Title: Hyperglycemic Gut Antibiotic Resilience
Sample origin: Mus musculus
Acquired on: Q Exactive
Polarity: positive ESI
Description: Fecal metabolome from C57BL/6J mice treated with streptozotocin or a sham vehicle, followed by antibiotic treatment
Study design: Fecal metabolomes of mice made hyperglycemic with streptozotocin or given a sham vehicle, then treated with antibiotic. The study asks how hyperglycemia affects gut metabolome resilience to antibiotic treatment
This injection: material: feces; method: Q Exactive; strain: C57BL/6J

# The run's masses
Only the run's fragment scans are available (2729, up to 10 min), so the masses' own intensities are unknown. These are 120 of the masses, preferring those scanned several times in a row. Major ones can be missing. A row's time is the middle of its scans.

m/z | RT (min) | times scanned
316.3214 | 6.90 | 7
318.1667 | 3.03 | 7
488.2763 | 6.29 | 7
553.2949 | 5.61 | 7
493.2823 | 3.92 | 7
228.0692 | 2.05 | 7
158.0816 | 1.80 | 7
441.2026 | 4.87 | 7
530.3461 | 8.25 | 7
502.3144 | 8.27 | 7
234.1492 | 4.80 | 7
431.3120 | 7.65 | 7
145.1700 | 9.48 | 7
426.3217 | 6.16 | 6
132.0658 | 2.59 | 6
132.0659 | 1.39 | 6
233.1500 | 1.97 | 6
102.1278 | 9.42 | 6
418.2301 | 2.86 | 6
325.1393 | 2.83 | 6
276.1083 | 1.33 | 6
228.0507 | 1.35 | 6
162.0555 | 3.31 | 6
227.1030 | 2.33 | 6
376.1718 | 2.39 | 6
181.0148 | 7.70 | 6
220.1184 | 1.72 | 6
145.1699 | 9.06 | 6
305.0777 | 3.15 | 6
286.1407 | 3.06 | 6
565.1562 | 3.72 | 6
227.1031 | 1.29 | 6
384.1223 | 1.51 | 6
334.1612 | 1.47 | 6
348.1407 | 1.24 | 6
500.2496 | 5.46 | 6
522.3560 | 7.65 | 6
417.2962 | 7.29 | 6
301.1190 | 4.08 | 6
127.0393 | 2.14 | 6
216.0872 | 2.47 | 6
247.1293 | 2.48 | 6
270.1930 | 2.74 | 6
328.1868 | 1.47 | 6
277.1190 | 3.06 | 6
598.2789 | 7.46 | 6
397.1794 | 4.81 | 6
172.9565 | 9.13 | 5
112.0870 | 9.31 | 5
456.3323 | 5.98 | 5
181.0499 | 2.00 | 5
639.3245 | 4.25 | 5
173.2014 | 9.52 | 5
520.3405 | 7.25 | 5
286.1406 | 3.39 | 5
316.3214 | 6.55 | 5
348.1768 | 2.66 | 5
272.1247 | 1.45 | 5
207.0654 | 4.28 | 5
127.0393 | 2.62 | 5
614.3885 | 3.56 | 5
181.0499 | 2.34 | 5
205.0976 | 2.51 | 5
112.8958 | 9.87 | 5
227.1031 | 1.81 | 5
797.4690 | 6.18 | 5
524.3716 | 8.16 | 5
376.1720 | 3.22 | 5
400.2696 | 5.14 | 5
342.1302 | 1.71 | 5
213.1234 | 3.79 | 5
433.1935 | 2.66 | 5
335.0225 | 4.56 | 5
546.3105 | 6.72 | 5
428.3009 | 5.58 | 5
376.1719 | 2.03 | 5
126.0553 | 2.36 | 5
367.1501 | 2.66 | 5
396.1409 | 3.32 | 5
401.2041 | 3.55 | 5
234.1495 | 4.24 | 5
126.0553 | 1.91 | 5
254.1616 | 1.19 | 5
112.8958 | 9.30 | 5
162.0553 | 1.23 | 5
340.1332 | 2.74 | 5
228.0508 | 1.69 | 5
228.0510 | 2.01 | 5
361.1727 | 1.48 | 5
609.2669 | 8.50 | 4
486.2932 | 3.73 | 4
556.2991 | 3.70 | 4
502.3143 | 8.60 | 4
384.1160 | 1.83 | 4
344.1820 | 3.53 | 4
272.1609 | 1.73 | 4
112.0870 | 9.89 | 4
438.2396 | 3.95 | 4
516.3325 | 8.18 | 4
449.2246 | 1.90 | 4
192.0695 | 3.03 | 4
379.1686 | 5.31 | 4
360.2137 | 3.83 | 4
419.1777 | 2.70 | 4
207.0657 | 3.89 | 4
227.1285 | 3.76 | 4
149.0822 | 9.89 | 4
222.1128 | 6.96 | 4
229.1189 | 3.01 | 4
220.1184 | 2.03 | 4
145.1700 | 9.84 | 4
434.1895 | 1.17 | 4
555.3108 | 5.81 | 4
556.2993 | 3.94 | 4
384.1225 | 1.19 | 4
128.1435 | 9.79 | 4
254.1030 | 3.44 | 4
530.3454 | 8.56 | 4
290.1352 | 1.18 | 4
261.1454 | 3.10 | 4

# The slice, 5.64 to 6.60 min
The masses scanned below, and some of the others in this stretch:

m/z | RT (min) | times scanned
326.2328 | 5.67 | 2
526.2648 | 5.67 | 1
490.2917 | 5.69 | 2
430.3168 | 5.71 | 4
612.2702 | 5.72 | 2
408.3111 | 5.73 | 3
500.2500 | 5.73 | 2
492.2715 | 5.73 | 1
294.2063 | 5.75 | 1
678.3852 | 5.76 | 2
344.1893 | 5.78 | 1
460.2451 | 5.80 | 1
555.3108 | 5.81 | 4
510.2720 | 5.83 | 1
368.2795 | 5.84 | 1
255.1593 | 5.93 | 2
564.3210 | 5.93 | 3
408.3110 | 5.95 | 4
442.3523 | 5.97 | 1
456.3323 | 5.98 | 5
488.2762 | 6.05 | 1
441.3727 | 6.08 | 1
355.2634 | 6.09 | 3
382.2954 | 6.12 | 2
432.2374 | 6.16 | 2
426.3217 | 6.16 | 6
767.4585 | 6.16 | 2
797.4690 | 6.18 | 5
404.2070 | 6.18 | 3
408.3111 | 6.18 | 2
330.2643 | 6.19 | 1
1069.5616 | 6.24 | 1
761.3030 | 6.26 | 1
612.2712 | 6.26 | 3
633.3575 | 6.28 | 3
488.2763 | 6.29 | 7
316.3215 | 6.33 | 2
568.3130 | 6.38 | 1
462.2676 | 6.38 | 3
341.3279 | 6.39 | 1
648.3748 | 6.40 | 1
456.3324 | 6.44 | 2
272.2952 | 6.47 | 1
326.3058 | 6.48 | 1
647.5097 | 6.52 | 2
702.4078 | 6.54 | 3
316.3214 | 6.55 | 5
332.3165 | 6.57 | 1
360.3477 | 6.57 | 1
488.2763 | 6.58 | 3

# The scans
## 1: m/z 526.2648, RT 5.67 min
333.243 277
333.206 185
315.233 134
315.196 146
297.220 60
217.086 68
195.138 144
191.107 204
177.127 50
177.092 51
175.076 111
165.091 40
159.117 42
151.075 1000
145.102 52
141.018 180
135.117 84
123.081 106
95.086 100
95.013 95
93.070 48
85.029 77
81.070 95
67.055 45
Ion C26H40NO10+, likely [M+NH4]+ of C26H36O10; structure open. (p = 0.95)

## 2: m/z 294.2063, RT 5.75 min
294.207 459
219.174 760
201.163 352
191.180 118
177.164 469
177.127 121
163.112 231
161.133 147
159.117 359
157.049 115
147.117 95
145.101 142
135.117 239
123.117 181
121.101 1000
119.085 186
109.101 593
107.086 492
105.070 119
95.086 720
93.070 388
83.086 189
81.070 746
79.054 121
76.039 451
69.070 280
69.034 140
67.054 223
The ion is C17H28NO3+. (p = 0.99)

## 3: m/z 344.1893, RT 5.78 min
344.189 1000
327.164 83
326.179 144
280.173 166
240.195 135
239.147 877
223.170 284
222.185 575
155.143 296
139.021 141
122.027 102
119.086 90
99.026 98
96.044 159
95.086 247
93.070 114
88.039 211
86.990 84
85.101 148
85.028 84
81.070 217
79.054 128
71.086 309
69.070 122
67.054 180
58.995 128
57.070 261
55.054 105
Ion C17H30NO4S+, likely [M+H]+ of C17H29NO4S; structure open. (p = 0.76)

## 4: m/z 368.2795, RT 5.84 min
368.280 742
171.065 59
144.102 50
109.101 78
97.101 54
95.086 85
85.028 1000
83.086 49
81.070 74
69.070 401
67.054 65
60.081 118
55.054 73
The ion is C21H38NO4+. (p = 1.00)

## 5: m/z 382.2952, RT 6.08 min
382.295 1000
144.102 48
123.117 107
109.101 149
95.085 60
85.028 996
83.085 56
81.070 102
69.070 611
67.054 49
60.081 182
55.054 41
Level 3: related to CAR 18:2, with -C3H6 (-42.0470 Da). Likely C22H39NO4, observed as [M+H]+. Likely change: C3H6 fewer (shorter chain). The formula is firmer than the structure.

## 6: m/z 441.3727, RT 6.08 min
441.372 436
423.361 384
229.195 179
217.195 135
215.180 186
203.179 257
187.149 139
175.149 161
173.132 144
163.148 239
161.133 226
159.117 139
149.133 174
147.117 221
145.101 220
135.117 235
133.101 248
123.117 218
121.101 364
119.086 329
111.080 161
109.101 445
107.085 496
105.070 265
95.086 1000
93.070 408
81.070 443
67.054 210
The ion is C30H49O2+. (p = 1.00)

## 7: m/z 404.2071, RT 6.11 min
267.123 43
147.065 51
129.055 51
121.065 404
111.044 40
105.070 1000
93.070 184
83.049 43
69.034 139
Ion C22H30NO6+, likely [M+NH4]+ of C22H26O6; structure open. (p = 0.98).
Chance of each structure for C22H26O6 [M+NH4]+:
Cc1ccc(C2OC3COC(c4ccc(C)cc4)OC3C(C(O)CO)O2)cc1 0.47
Cc1ccc(C2OCC(C(O)C(O)C3COC(c4ccc(C)cc4)O3)O2)cc1 0.09
Cc1ccccc1C1OC2COC(c3ccccc3C)OC2C(C(O)CO)O1 0.04
Cc1ccc(C2OCC(C3OC(c4ccc(C)cc4)OC3C(O)CO)O2)cc1 0.03
something else 0.37

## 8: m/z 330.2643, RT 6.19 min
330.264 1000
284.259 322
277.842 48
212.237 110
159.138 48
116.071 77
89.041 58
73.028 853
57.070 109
The ion is C18H36NO4+. (p = 0.99)

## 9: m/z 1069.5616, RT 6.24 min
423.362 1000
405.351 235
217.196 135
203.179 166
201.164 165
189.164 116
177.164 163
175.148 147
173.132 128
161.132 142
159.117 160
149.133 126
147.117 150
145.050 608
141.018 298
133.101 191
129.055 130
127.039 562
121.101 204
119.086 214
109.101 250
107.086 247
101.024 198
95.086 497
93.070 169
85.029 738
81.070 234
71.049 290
Soyasaponin bg, CC1=C(O)C(=O)CC(OC2CC(C)(C)CC3C4=CCC5C6(C)CCC(OC7OC(C(=O)O)C(O)C(O)C7OC7OC(CO)C(O)C(O)C7OC7OC(C)C(O)C(O)C7O)C(C)(CO)C6CCC5(C)C4(C)CCC23C)O1 or a close isomer (C54H84O21, [M+H]+). (p = 0.91).
Chance of each structure:
Soyasaponin bg, CC1=C(O)C(=O)CC(OC2CC(C)(C)CC3C4=CCC5C6(C)CCC(OC7OC(C(=O)O)C(O)C(O)C7OC7OC(CO)C(O)C(O)C7OC7OC(C)C(O)C(O)C7O)C(C)(CO)C6CCC5(C)C4(C)CCC23C)O1 as [M+H]+ 0.22
Primulic acid, CC1OC(OC2C(OC3CCC4(C)C(CCC5(C)C4CC=C4C6CC(C)(C)CCC6(CO)C(O)CC45C)C3(C)C)OC(C(=O)O)C(OC3OC(COC4OC(CO)C(O)C(O)C4O)C(O)C(O)C3O)C2O)C(O)C(O)C1O as [M+H-2H2O]+ 0.03
something else 0.75

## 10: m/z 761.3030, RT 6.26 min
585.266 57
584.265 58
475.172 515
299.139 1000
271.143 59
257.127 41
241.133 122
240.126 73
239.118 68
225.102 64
Ion C39H45N4O12+, likely [M+H]+ of C39H44N4O12; structure open. (p = 0.72).
Chance of each structure for C39H44N4O12 [M+H]+:
Bilirubin glucuronide, C=CC1=C(C)C(=Cc2[nH]c(Cc3[nH]c(C=C4NC(=O)C(C)=C4C=C)c(C)c3CCC(=O)O)c(CCC(=O)OC3OC(C(=O)O)C(O)C(O)C3O)c2C)NC1=O 0.27
mono(glucosyluronic acid)bilirubin, C=CC1=C(C)C(=Cc2[nH]c(Cc3[nH]c(C=C4NC(=O)C(C)=C4C=C)c(C)c3CCC(=O)OC3OC(C(=O)O)C(O)C(O)C3O)c(CCC(=O)O)c2C)NC1=O 0.24
C=CC1=C(C)C(=Cc2[nH]c(Cc3[nH]c(C=C4NC(=O)C(C)=C4C=C)c(C)c3CCC(=O)OC3C(O)C(O)OC(C(=O)O)C3O)c(CCC(=O)O)c2C)NC1=O 0.06
C=CC1=C(C)C(=Cc2[nH]c(Cc3[nH]c(C=C4NC(=O)C(C)=C4C=C)c(C)c3CCC(=O)O)c(CCC(=O)OC3C(O)C(O)OC(C(=O)O)C3O)c2C)NC1=O 0.06
C=CC1=C(C)C(=Cc2[nH]c(Cc3[nH]c(C=C4NC(=O)C(C)=C4C=C)c(C)c3CCC(=O)O)c(CCC(=O)OC3C(O)OC(C(=O)O)C(O)C3O)c2C)NC1=O 0.04
something else 0.33

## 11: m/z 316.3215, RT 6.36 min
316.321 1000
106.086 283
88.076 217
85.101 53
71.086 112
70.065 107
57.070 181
The ion is C19H42NO2+. (p = 1.00)

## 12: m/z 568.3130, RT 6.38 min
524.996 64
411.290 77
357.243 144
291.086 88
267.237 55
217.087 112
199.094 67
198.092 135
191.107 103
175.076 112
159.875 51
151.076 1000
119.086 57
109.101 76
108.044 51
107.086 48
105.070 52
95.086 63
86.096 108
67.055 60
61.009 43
Ion C29H46NO10+, likely [M+NH4]+ of C29H42O10; structure open. (p = 0.93)

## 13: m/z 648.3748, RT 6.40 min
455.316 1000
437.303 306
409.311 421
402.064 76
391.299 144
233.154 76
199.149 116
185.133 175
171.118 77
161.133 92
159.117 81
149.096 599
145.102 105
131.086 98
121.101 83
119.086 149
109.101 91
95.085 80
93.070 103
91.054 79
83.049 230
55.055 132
Ion C35H54NO10+, likely [M+NH4]+ of C35H50O10; structure open. (p = 0.95)

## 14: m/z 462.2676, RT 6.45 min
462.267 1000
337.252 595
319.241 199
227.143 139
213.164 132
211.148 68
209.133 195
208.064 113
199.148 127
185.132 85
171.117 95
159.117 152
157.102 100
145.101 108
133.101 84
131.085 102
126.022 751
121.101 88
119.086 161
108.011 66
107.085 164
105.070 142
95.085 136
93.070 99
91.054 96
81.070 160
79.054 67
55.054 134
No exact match. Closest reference: Taurocholic acid, CC(CCC(=O)NCCS(=O)(=O)O)C1CCC2C3C(O)CC4CC(O)CCC4(C)C3CC(O)C12C ([M+H-2H2O]+ 480.2778), shifted by -18.0106 (-H2O). Ion formula C26H40NO4S+. Treat the relationship as a lead only.

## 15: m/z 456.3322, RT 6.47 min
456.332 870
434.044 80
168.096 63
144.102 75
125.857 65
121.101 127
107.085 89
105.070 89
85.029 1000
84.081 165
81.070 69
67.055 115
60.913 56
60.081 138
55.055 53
[M+H]+ of CAR 18:2;O2, C25H45NO6 (rule-based lipid annotation).

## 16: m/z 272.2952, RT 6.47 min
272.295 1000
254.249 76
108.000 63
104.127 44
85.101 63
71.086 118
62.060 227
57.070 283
Ion C17H38NO+, likely [M+H]+ of C17H37NO; structure open. (p = 0.97).
Chance of each structure for C17H37NO [M+H]+:
CCCCCCCCCCCCCC(C)NCCO (in silico) 0.12
2-pentadecoxyethanamine, CCCCCCCCCCCCCCCOCCN 0.10
something else 0.78

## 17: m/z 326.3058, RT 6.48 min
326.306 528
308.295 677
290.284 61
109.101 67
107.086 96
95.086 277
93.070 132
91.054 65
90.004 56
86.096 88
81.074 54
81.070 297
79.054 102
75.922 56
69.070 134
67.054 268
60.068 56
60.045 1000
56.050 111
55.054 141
Ion C20H40NO2+, likely [M+H]+ of C20H39NO2; structure open. (p = 0.83)

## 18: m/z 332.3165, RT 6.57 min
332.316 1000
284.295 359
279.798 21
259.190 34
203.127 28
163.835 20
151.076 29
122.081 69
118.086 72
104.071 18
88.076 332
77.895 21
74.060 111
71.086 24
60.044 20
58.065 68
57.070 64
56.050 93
The ion is C19H42NO3+. (p = 0.97).
Chance of each structure for C19H42NO3 [M]+:
CCCCCCCCCCCCCCC[N+](O)(CCO)CCO (in silico) 0.14
something else 0.86

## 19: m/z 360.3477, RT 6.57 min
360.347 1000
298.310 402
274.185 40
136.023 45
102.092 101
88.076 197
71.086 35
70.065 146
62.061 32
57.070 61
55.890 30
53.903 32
Ion C21H46NO3+, likely [M+H]+ of C21H45NO3; structure open. (p = 0.97). Class: Organonitrogen compounds.
Chance of each structure for C21H45NO3 [M+H]+:
CCCCCCCCCCCCCCCN(CCO)CCOCCO (in silico) 0.22
something else 0.78

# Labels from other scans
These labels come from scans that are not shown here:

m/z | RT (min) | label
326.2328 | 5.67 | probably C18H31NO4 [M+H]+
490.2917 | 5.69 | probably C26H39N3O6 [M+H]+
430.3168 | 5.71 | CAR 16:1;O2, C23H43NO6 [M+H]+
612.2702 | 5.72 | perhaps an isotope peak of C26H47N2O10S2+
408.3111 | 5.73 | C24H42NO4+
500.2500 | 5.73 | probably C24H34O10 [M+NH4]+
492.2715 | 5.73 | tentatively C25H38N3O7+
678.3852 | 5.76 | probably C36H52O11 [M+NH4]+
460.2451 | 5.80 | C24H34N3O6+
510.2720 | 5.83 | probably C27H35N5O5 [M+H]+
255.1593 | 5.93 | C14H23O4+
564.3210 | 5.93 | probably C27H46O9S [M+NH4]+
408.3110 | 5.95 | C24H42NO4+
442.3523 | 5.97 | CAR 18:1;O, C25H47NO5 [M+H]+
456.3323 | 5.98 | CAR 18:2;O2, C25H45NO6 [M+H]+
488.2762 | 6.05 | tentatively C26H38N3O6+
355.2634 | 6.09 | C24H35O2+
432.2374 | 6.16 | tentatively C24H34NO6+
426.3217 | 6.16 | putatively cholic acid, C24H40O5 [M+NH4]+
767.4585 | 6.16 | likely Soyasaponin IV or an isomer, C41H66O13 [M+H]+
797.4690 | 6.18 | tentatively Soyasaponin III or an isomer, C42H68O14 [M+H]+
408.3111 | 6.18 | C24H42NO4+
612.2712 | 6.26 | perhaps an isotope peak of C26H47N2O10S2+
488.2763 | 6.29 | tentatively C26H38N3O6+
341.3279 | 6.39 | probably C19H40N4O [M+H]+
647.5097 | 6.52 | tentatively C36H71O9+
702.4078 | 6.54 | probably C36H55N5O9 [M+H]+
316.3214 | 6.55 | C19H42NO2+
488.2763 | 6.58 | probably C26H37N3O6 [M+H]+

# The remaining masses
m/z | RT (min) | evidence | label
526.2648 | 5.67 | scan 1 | probably C26H36O10 [M+NH4]+
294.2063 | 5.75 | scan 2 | C17H28NO3+
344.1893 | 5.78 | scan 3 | probably C17H29NO4S [M+H]+
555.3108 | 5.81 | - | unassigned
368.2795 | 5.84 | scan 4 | C21H38NO4+
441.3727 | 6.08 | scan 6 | C30H49O2+
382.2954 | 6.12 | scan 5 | probably C22H39NO4 [M+H]+
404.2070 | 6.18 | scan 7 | probably C22H26O6 [M+NH4]+
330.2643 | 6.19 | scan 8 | C18H36NO4+
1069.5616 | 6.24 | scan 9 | Soyasaponin bg or an isomer, C54H84O21 [M+H]+
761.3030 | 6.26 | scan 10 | probably C39H44N4O12 [M+H]+
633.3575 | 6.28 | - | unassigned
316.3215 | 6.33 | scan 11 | C19H42NO2+
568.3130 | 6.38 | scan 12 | probably C29H42O10 [M+NH4]+
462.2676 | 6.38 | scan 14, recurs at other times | C26H40NO4S+ (perhaps background, or a peak's tail)
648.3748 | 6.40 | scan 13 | probably C35H50O10 [M+NH4]+
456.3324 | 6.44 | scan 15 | CAR 18:2;O2, C25H45NO6 [M+H]+
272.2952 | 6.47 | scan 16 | probably C17H37NO [M+H]+
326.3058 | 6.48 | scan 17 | probably C20H39NO2 [M+H]+
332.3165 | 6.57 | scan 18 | C19H42NO3+
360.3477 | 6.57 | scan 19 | probably C21H45NO3 [M+H]+